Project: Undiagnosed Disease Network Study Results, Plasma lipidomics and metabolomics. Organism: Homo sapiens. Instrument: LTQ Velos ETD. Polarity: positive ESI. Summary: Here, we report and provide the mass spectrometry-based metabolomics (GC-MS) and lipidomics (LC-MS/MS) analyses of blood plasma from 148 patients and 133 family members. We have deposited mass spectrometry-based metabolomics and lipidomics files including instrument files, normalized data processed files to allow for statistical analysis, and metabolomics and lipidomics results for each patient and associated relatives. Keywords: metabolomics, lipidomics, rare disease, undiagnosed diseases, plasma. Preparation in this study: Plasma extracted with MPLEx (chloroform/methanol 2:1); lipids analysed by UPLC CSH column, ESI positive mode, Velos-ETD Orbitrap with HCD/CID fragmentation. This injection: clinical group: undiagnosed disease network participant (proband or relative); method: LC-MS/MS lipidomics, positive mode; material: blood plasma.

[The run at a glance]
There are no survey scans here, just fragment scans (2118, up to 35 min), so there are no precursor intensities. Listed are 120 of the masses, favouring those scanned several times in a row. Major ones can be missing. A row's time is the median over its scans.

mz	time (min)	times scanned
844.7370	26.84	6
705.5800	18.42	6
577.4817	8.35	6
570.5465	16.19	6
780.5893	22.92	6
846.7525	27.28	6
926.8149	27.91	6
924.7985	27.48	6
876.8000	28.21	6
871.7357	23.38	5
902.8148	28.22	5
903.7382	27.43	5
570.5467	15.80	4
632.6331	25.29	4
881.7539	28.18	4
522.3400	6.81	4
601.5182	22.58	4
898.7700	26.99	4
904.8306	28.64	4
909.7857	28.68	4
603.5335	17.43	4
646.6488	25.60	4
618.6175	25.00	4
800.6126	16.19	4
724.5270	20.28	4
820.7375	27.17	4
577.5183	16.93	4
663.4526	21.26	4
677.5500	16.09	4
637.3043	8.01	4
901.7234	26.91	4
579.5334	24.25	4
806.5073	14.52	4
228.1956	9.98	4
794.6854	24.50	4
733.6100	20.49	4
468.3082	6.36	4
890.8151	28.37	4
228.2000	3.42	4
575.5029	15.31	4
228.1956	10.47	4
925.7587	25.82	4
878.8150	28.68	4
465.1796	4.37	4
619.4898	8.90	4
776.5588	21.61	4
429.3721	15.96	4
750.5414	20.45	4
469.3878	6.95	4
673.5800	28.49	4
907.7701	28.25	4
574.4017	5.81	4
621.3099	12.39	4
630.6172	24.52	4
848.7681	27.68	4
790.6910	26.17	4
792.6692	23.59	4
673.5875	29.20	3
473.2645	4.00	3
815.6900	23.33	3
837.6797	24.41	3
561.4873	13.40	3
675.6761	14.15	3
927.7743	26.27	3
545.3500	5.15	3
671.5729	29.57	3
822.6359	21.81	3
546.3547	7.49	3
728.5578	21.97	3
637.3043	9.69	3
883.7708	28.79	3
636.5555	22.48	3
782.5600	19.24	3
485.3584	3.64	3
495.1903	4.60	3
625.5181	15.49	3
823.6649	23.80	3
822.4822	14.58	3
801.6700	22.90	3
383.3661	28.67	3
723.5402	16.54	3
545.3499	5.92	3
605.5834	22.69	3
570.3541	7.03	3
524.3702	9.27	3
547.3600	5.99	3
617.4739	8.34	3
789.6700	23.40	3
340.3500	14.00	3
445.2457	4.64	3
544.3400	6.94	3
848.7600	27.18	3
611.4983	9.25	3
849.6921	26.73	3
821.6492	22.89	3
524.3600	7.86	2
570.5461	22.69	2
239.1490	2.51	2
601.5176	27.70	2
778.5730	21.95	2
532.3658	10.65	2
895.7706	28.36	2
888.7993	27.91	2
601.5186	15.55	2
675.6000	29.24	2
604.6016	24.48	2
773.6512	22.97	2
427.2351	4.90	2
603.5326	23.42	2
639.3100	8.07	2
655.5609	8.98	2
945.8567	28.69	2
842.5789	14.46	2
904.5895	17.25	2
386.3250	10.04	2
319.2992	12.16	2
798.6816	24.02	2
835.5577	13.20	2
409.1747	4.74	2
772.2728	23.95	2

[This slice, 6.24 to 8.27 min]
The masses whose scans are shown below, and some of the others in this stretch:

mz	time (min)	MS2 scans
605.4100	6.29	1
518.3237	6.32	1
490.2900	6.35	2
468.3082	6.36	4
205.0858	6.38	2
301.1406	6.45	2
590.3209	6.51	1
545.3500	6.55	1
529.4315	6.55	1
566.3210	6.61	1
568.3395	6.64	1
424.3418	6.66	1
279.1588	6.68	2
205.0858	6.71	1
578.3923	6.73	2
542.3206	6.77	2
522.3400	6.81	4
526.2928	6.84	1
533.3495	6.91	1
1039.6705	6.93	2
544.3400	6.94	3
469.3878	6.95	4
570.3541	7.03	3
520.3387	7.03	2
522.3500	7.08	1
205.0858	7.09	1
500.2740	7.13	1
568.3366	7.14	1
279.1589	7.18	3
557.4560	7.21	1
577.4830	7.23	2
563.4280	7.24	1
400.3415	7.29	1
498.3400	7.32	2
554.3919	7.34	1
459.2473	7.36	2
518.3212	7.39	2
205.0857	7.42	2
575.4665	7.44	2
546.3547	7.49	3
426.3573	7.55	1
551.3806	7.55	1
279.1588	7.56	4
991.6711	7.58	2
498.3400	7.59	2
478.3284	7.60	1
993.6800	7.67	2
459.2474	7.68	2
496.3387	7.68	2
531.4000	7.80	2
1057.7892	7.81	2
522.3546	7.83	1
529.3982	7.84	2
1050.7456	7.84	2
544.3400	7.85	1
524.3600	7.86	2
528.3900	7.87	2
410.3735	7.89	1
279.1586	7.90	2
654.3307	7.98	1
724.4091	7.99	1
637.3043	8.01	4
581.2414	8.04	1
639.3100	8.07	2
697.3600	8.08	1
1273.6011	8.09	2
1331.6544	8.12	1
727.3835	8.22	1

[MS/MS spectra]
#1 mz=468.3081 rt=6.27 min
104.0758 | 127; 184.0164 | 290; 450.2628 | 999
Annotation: Composition C22H47NO7P+; not identified further. A better scan would help confirm this. Some main peaks are unassigned, so the spectrum may be mixed.

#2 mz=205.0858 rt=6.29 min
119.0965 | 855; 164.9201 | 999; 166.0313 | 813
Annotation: Best ion formula, uncertain: C12H13O3+. A better scan would help confirm this.

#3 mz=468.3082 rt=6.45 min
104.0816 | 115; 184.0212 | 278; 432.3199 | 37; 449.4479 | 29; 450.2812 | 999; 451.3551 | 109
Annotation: Composition C22H47NO7P+; not identified further. A better scan would help confirm this. Some main peaks are unassigned, so the spectrum may be mixed.

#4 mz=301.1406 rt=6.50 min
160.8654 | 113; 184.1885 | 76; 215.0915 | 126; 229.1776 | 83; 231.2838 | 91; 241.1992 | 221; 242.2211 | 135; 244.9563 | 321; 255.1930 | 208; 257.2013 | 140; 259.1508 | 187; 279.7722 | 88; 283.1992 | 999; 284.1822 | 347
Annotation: Composition C16H22NaO4+; not identified further. Another ion of the same compound would help confirm this. Some main peaks are unassigned, so the spectrum may be mixed.

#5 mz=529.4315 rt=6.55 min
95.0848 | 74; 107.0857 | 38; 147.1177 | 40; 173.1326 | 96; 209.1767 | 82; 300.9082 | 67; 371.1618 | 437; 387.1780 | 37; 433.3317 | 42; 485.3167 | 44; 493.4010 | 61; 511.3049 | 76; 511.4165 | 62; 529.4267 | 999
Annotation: By mass alone: 173.1326 C13H17+, 107.0857 C8H11+.

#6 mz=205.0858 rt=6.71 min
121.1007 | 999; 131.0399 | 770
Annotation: Best ion formula, uncertain: C12H13O3+. A better scan would help confirm this. Confidence 0.70.
Fragment ions: 121.1007: C9H13+ (C3O3 lost)

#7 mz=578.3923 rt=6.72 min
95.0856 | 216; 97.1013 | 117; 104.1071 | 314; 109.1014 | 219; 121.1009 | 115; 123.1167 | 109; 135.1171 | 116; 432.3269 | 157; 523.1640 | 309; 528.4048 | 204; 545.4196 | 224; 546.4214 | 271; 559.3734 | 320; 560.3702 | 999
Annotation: By mass alone: 135.1171 C10H15+, 123.1167 C9H15+, 121.1009 C9H13+, 109.1014 C8H13+, 104.1071 C5H14NO+, 97.1013 C7H13+, 95.0856 C7H11+.

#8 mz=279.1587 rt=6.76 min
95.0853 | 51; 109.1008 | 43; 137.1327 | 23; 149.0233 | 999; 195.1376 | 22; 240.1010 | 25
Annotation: Tentatively Dibutyl phthalate, CCCCOC(=O)c1ccccc1C(=O)OCCCC or a related isomer (C16H22O4, [M+H]+). Confidence 0.52. Likely class: Benzene and substituted derivatives.
Fragment ions: 149.0233: C8H5O3+ (C8H18O lost); 109.1008: C8H13+ (C8H10O4 lost); 95.0853: C7H11+ (C9H12O4 lost)

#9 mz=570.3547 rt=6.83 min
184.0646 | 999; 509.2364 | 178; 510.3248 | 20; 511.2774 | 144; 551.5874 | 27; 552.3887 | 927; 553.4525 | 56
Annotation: Composition C30H53NO7P+; not identified further. A better scan would help confirm this.

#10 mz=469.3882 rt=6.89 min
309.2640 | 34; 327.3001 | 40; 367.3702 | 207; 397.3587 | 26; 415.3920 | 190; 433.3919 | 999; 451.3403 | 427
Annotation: Best ion formula, uncertain: C28H53O5+. A better scan would help confirm this.

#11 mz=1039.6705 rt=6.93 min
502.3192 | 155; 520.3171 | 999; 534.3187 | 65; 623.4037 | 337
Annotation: Best ion formula, uncertain: C52H101N2O14P2+. A better scan would help confirm this. Some main peaks are unassigned, so the spectrum may be mixed.

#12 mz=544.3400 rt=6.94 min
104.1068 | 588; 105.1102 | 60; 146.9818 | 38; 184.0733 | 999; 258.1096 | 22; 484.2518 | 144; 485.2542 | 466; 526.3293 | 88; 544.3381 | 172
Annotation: Likely the lipid LPC 20:4 (C28H50NO7P, [M+H]+). Confidence 0.75.
Fragment ions: 544.3381: precursor; 526.3293: C28H49NO6P+ (H2O lost); 184.0733: C5H15NO4P+; 104.1068: C5H14NO+

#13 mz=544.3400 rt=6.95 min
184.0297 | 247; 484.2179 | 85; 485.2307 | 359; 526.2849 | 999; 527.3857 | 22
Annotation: Composition C28H51NO7P+; not identified further. A better scan would help confirm this. Some main peaks are unassigned, so the spectrum may be mixed.

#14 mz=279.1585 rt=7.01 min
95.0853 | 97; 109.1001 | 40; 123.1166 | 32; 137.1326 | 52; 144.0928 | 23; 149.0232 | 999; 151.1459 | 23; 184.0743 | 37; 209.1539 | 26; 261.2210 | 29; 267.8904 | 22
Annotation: Tentatively Dibutyl phthalate, CCCCOC(=O)c1ccccc1C(=O)OCCCC or a related isomer (C16H22O4, [M+H]+). Confidence 0.51.
Fragment ions: 149.0232: C8H5O3+ (C8H18O lost); 137.1326: C10H17+ (C6H6O4 lost); 109.1001: C8H13+ (C8H10O4 lost); 95.0853: C7H11+ (C9H12O4 lost)

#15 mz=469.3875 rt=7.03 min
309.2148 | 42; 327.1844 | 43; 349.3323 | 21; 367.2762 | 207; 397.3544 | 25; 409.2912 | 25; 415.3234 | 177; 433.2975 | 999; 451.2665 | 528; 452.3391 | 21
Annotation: Best ion formula, uncertain: C28H53O5+. A better scan would help confirm this. Some main peaks are unassigned, so the spectrum may be mixed.

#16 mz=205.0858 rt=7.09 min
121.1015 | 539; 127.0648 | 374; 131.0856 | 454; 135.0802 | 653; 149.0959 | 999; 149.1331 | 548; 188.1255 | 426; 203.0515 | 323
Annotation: Best ion formula, uncertain: C12H13O3+. Confidence 0.72.
Fragment ions: 149.0959: C10H13O+ (C2O2 lost); 135.0802: C9H11O+ (C3H2O2 lost); 131.0856: C10H11+ (C2H2O3 lost); 121.1015: C9H13+ (C3O3 lost)

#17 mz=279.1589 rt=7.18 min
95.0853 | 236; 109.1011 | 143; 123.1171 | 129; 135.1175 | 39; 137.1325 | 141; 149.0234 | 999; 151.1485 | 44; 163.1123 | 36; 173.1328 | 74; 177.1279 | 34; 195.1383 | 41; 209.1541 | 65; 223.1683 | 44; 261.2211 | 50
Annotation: C16H23O4+; most likely C16H22O4 as [M+H]+. No structure assigned. Confidence 0.99. Likely class: Benzene and substituted derivatives.
Fragment ions: 223.1683: C14H23O2+ (C2O2 lost); 209.1541: C13H21O2+ (C3H2O2 lost); 195.1383: C12H19O2+ (C4H4O2 lost); 173.1328: C13H17+ (C3H6O4 lost); 151.1485: C11H19+ (C5H4O4 lost); 149.0234: C8H5O3+ (C8H18O lost); 137.1325: C10H17+ (C6H6O4 lost); 123.1171: C9H15+ (C7H8O4 lost); 109.1011: C8H13+ (C8H10O4 lost); 95.0853: C7H11+ (C9H12O4 lost)

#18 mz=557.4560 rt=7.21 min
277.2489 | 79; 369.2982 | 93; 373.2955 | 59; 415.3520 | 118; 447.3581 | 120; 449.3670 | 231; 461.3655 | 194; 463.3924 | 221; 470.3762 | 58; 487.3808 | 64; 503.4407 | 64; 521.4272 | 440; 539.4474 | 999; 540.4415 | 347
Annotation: Best ion formula, uncertain: C36H61O4+.

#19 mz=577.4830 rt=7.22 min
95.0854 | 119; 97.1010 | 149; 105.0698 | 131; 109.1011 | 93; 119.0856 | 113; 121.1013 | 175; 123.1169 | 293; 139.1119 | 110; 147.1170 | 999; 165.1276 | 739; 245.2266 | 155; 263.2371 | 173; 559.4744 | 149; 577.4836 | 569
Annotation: Best ion formula, uncertain: C36H65O5+. A better scan would help confirm this. Confidence 0.76.
Fragment ions: 577.4836: precursor; 263.2371: C18H31O+; 245.2266: C18H29+; 165.1276: C11H17O+; 147.1170: C11H15+; 139.1119: C9H15O+; 123.1169: C9H15+; 121.1013: C9H13+; 119.0856: C9H11+; 109.1011: C8H13+; 105.0698: C8H9+; 97.1010: C7H13+; 95.0854: C7H11+

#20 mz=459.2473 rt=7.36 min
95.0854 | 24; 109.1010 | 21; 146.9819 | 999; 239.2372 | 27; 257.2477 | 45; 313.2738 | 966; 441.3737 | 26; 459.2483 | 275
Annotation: Tentatively C=COP(=O)(O)OCC(O)COC(=O)CCCCCCCCCCCCCCC or a related isomer (C21H41O7P, [M+Na]+). Confidence 0.51. Likely class: Glycerophospholipids.
Chance of each structure for C21H41O7P [M+Na]+: C=COP(=O)(O)OCC(O)COC(=O)CCCCCCCCCCCCCCC: 0.25; CCCCCCCCCCCCCCCC(=O)OCC(O)COP1(=O)OCCO1 (in silico): 0.10; other: 0.65
Fragment ions: 459.2483: precursor; 313.2738: C19H37O3+ (C2H4NaO4P lost); 257.2477: C16H33O2+; 146.9819: C2H5NaO4P+

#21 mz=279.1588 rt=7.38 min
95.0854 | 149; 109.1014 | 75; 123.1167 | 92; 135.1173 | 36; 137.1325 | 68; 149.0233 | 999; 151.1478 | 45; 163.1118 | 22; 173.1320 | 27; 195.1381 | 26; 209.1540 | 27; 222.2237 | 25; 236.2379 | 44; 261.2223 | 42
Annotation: C16H23O4+; most likely C16H22O4 as [M+H]+. No structure assigned. Confidence 0.95.
Fragment ions: 151.1478: C11H19+ (C5H4O4 lost); 149.0233: C8H5O3+ (C8H18O lost); 137.1325: C10H17+ (C6H6O4 lost); 123.1167: C9H15+ (C7H8O4 lost); 109.1014: C8H13+ (C8H10O4 lost); 95.0854: C7H11+ (C9H12O4 lost)

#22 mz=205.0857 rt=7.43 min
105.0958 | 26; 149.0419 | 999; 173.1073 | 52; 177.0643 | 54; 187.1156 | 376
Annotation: Best ion formula, uncertain: C12H13O3+. A better scan would help confirm this. Some main peaks are unassigned, so the spectrum may be mixed.

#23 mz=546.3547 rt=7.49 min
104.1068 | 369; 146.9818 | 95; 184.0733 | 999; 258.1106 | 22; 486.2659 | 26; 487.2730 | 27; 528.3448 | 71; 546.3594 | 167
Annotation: Likely the lipid LPC 20:3 (C28H52NO7P, [M+H]+). Confidence 0.71.
Fragment ions: 546.3594: precursor; 528.3448: C28H51NO6P+ (H2O lost); 184.0733: C5H15NO4P+; 104.1068: C5H14NO+

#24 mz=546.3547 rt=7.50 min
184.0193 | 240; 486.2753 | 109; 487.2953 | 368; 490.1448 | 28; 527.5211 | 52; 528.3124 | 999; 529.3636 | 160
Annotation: Composition C28H53NO7P+; not identified further. A better scan would help confirm this. Some main peaks are unassigned, so the spectrum may be mixed.

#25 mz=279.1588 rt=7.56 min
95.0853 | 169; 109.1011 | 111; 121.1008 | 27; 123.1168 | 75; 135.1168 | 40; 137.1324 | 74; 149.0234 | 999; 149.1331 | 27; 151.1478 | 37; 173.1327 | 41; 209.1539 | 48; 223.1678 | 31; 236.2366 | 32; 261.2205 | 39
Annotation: C16H23O4+; most likely C16H22O4 as [M+H]+. No structure assigned. Confidence 0.95. Likely class: Benzene and substituted derivatives.
Fragment ions: 209.1539: C13H21O2+ (C3H2O2 lost); 173.1327: C13H17+ (C3H6O4 lost); 149.0234: C8H5O3+ (C8H18O lost); 137.1324: C10H17+ (C6H6O4 lost); 135.1168: C10H15+ (C6H8O4 lost); 123.1168: C9H15+ (C7H8O4 lost); 109.1011: C8H13+ (C8H10O4 lost); 95.0853: C7H11+ (C9H12O4 lost)

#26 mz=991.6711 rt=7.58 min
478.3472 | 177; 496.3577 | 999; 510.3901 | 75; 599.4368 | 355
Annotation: Composition C48H101N2O14P2+; not identified further. A better scan would help confirm this. Confidence 0.96.
Fragment ions: 510.3901: C26H57NO6P+; 496.3577: C35H46NO+; 478.3472: C35H44N+

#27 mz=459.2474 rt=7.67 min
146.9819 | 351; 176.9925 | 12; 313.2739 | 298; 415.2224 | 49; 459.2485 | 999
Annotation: Tentatively C=COP(=O)(O)OCC(O)COC(=O)CCCCCCCCCCCCCCC or a related isomer (C21H41O7P, [M+Na]+). Confidence 0.51. Likely class: Glycerophospholipids.
Chance of each structure for C21H41O7P [M+Na]+: C=COP(=O)(O)OCC(O)COC(=O)CCCCCCCCCCCCCCC: 0.25; CCCCCCCCCCCCCCCC(=O)OCC(O)COP1(=O)OCCO1 (in silico): 0.10; other: 0.65
Fragment ions: 459.2485: precursor; 415.2224: C19H37NaO6P+ (C2H4O lost); 313.2739: C19H37O3+ (C2H4NaO4P lost); 146.9819: C2H5NaO4P+

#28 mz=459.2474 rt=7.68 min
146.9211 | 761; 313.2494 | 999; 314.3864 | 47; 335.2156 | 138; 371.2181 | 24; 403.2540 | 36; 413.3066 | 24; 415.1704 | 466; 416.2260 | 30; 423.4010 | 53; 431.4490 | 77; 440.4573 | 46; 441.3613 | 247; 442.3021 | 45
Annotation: Best ion formula, uncertain: C21H41NaO7P+. A better scan would help confirm this.

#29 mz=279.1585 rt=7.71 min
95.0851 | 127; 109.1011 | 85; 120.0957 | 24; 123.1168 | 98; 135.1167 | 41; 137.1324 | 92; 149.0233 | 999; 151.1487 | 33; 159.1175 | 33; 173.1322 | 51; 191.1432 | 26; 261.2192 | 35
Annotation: Tentatively Dibutyl phthalate, CCCCOC(=O)c1ccccc1C(=O)OCCCC or a related isomer (C16H22O4, [M+H]+). Confidence 0.50. Likely class: Benzene and substituted derivatives.
Fragment ions: 173.1322: C13H17+ (C3H6O4 lost); 149.0233: C8H5O3+ (C8H18O lost); 137.1324: C10H17+ (C6H6O4 lost); 135.1167: C10H15+ (C6H8O4 lost); 123.1168: C9H15+ (C7H8O4 lost); 109.1011: C8H13+ (C8H10O4 lost); 95.0851: C7H11+ (C9H12O4 lost)

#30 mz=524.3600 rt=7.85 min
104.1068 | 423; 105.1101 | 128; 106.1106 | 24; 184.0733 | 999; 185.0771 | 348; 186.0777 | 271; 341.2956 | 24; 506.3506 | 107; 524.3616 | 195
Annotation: Best ion formula, uncertain: C26H53NO7P+. The selected precursor is its M+2 isotope peak. Confidence 0.82.

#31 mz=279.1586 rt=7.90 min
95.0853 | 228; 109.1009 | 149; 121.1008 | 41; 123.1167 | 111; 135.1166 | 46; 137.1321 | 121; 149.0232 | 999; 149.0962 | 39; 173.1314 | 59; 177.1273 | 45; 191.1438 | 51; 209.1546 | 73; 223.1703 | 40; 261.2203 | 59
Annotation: C16H23O4+; most likely C16H22O4 as [M+H]+. No structure assigned. Confidence 0.92. Likely class: Benzene and substituted derivatives.
Fragment ions: 191.1438: C13H19O+ (C3H4O3 lost); 177.1273: C12H17O+ (C4H6O3 lost); 173.1314: C13H17+ (C3H6O4 lost); 149.0232: C8H5O3+ (C8H18O lost); 137.1321: C10H17+ (C6H6O4 lost); 135.1166: C10H15+ (C6H8O4 lost); 123.1167: C9H15+ (C7H8O4 lost); 121.1008: C9H13+ (C7H10O4 lost); 109.1009: C8H13+ (C8H10O4 lost); 95.0853: C7H11+ (C9H12O4 lost)

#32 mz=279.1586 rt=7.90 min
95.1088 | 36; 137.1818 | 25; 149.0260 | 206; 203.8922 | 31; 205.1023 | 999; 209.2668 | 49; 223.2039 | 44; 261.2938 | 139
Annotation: Composition C16H23O4+; not identified further. A better scan would help confirm this.

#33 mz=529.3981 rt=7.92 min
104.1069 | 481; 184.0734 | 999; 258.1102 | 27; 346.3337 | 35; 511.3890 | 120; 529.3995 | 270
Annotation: Neutral losses: H2O to 511.3890. Formula candidates: C32H53N2O4+ 0.83. If right, neutral C32H52N2O4, [M+H]+. If C32H53N2O4+: fragments: 511.3890 C32H51N2O3+, 104.1069 C5H14NO+.

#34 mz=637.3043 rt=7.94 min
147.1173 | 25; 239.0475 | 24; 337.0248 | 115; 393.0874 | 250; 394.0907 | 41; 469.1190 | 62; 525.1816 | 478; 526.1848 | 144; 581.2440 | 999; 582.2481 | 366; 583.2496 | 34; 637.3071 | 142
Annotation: Best ion formula, uncertain: C33H51O8P2+. Confidence 0.58.
Chance of each structure for C33H50O8P2 [M+H]+: CC(C)(C)c1ccc(OP2(=O)OCC3(CO2)COP(=O)(Oc2ccc(C(C)(C)C)cc2C(C)(C)C)OC3)c(C(C)(C)C)c1: 0.47; other: 0.53
Fragment ions: 637.3071: precursor; 581.2440: C29H43O8P2+ (C4H8 lost); 525.1816: C25H35O8P2+ (C8H16 lost); 469.1190: C21H27O8P2+ (C12H24 lost); 393.0874: C15H23O8P2+; 337.0248: C18H10O5P+

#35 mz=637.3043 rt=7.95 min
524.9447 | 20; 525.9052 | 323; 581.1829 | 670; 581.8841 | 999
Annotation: Best ion formula, uncertain: C33H51O8P2+. Another ion of the same compound would help confirm this. Some main peaks are unassigned, so the spectrum may be mixed.

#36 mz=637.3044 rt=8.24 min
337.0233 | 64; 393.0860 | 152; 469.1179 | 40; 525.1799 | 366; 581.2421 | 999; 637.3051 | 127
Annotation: Best ion formula, uncertain: C33H51O8P2+. Another ion of the same compound would help confirm this. Confidence 0.72.
Fragment ions: 637.3051: precursor; 581.2421: C29H43O8P2+ (C4H8 lost); 525.1799: C25H35O8P2+ (C8H16 lost); 469.1179: C21H27O8P2+ (C12H24 lost); 393.0860: C15H23O8P2+; 337.0233: C11H15O8P2+

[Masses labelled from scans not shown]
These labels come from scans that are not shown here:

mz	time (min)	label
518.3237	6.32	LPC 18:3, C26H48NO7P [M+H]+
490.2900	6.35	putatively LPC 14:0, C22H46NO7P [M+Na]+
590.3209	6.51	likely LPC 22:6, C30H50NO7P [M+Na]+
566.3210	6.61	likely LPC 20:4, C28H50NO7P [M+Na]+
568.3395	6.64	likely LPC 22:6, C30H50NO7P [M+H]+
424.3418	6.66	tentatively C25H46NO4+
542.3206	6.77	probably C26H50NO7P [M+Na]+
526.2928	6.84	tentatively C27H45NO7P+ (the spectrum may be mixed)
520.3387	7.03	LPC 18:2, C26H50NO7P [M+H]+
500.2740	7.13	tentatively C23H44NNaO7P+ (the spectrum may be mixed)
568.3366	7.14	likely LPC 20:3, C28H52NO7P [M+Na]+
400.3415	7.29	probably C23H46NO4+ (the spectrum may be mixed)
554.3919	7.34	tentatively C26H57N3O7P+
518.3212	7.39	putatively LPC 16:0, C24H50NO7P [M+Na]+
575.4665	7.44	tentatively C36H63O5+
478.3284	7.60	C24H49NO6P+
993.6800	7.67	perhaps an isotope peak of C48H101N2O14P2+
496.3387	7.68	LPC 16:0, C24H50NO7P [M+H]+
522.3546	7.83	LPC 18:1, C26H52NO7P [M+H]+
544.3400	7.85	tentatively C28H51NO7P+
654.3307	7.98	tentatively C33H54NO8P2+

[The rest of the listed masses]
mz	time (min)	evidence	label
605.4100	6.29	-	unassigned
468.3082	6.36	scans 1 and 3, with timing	probably [M+H]+ of the molecule that gives 490.2900 (putatively LPC 14:0)
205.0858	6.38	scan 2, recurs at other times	tentatively C12H13O3+ (perhaps background, or a peak's tail)
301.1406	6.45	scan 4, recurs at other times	probably C16H22NaO4+ (the spectrum may be mixed) (perhaps background, or a peak's tail)
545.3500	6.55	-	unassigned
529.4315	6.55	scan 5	unassigned
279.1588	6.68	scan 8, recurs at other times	tentatively Dibutyl phthalate or an isomer, C16H22O4 [M+H]+, usually a lab contaminant (perhaps background, or a peak's tail)
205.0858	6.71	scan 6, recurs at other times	tentatively C12H13O3+ (perhaps background, or a peak's tail)
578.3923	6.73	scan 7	unassigned
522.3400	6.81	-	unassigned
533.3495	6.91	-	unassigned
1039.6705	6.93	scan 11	tentatively C52H101N2O14P2+ (the spectrum may be mixed)
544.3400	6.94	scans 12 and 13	likely LPC 20:4, C28H50NO7P [M+H]+
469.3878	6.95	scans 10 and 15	tentatively C28H53O5+
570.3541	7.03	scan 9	probably C30H53NO7P+
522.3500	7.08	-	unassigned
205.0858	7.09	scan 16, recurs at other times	tentatively C12H13O3+ (perhaps background, or a peak's tail)
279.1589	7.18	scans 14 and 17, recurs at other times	tentatively Dibutyl phthalate or an isomer, C16H22O4 [M+H]+, usually a lab contaminant (perhaps background, or a peak's tail)
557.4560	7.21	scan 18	tentatively C36H61O4+
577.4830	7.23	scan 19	tentatively C36H65O5+
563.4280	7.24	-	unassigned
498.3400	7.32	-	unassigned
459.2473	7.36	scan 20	tentatively C=COP(=O)(O)OCC(O)COC(=O)CCCCCCCCCCCCCCC or an isomer, C21H41O7P [M+Na]+
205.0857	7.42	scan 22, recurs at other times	tentatively C12H13O3+ (the spectrum may be mixed) (perhaps background, or a peak's tail)
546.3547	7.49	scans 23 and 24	likely LPC 20:3, C28H52NO7P [M+H]+
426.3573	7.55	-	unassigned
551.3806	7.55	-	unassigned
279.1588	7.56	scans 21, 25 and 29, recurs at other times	tentatively Dibutyl phthalate or an isomer, C16H22O4 [M+H]+, usually a lab contaminant (perhaps background, or a peak's tail)
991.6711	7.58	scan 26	probably C48H101N2O14P2+
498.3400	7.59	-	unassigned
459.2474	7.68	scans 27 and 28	tentatively C=COP(=O)(O)OCC(O)COC(=O)CCCCCCCCCCCCCCC or an isomer, C21H41O7P [M+Na]+
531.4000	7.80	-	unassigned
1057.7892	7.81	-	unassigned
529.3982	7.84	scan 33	unassigned
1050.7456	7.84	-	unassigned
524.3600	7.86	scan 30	perhaps an isotope peak of C26H53NO7P+
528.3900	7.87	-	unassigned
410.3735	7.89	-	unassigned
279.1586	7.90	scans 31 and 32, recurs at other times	probably C16H22O4 [M+H]+ (perhaps background, or a peak's tail)
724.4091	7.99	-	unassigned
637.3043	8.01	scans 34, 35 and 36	tentatively C33H51O8P2+
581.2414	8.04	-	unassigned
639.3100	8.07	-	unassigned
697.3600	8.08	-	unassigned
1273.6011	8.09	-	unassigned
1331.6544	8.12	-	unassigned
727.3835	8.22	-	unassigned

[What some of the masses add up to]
- At 6.35 min, 2 masses probably come from one molecule, putatively LPC 14:0 (C22H46NO7P): 490.2900 [M+Na]+ and 468.3082 [M+H]+.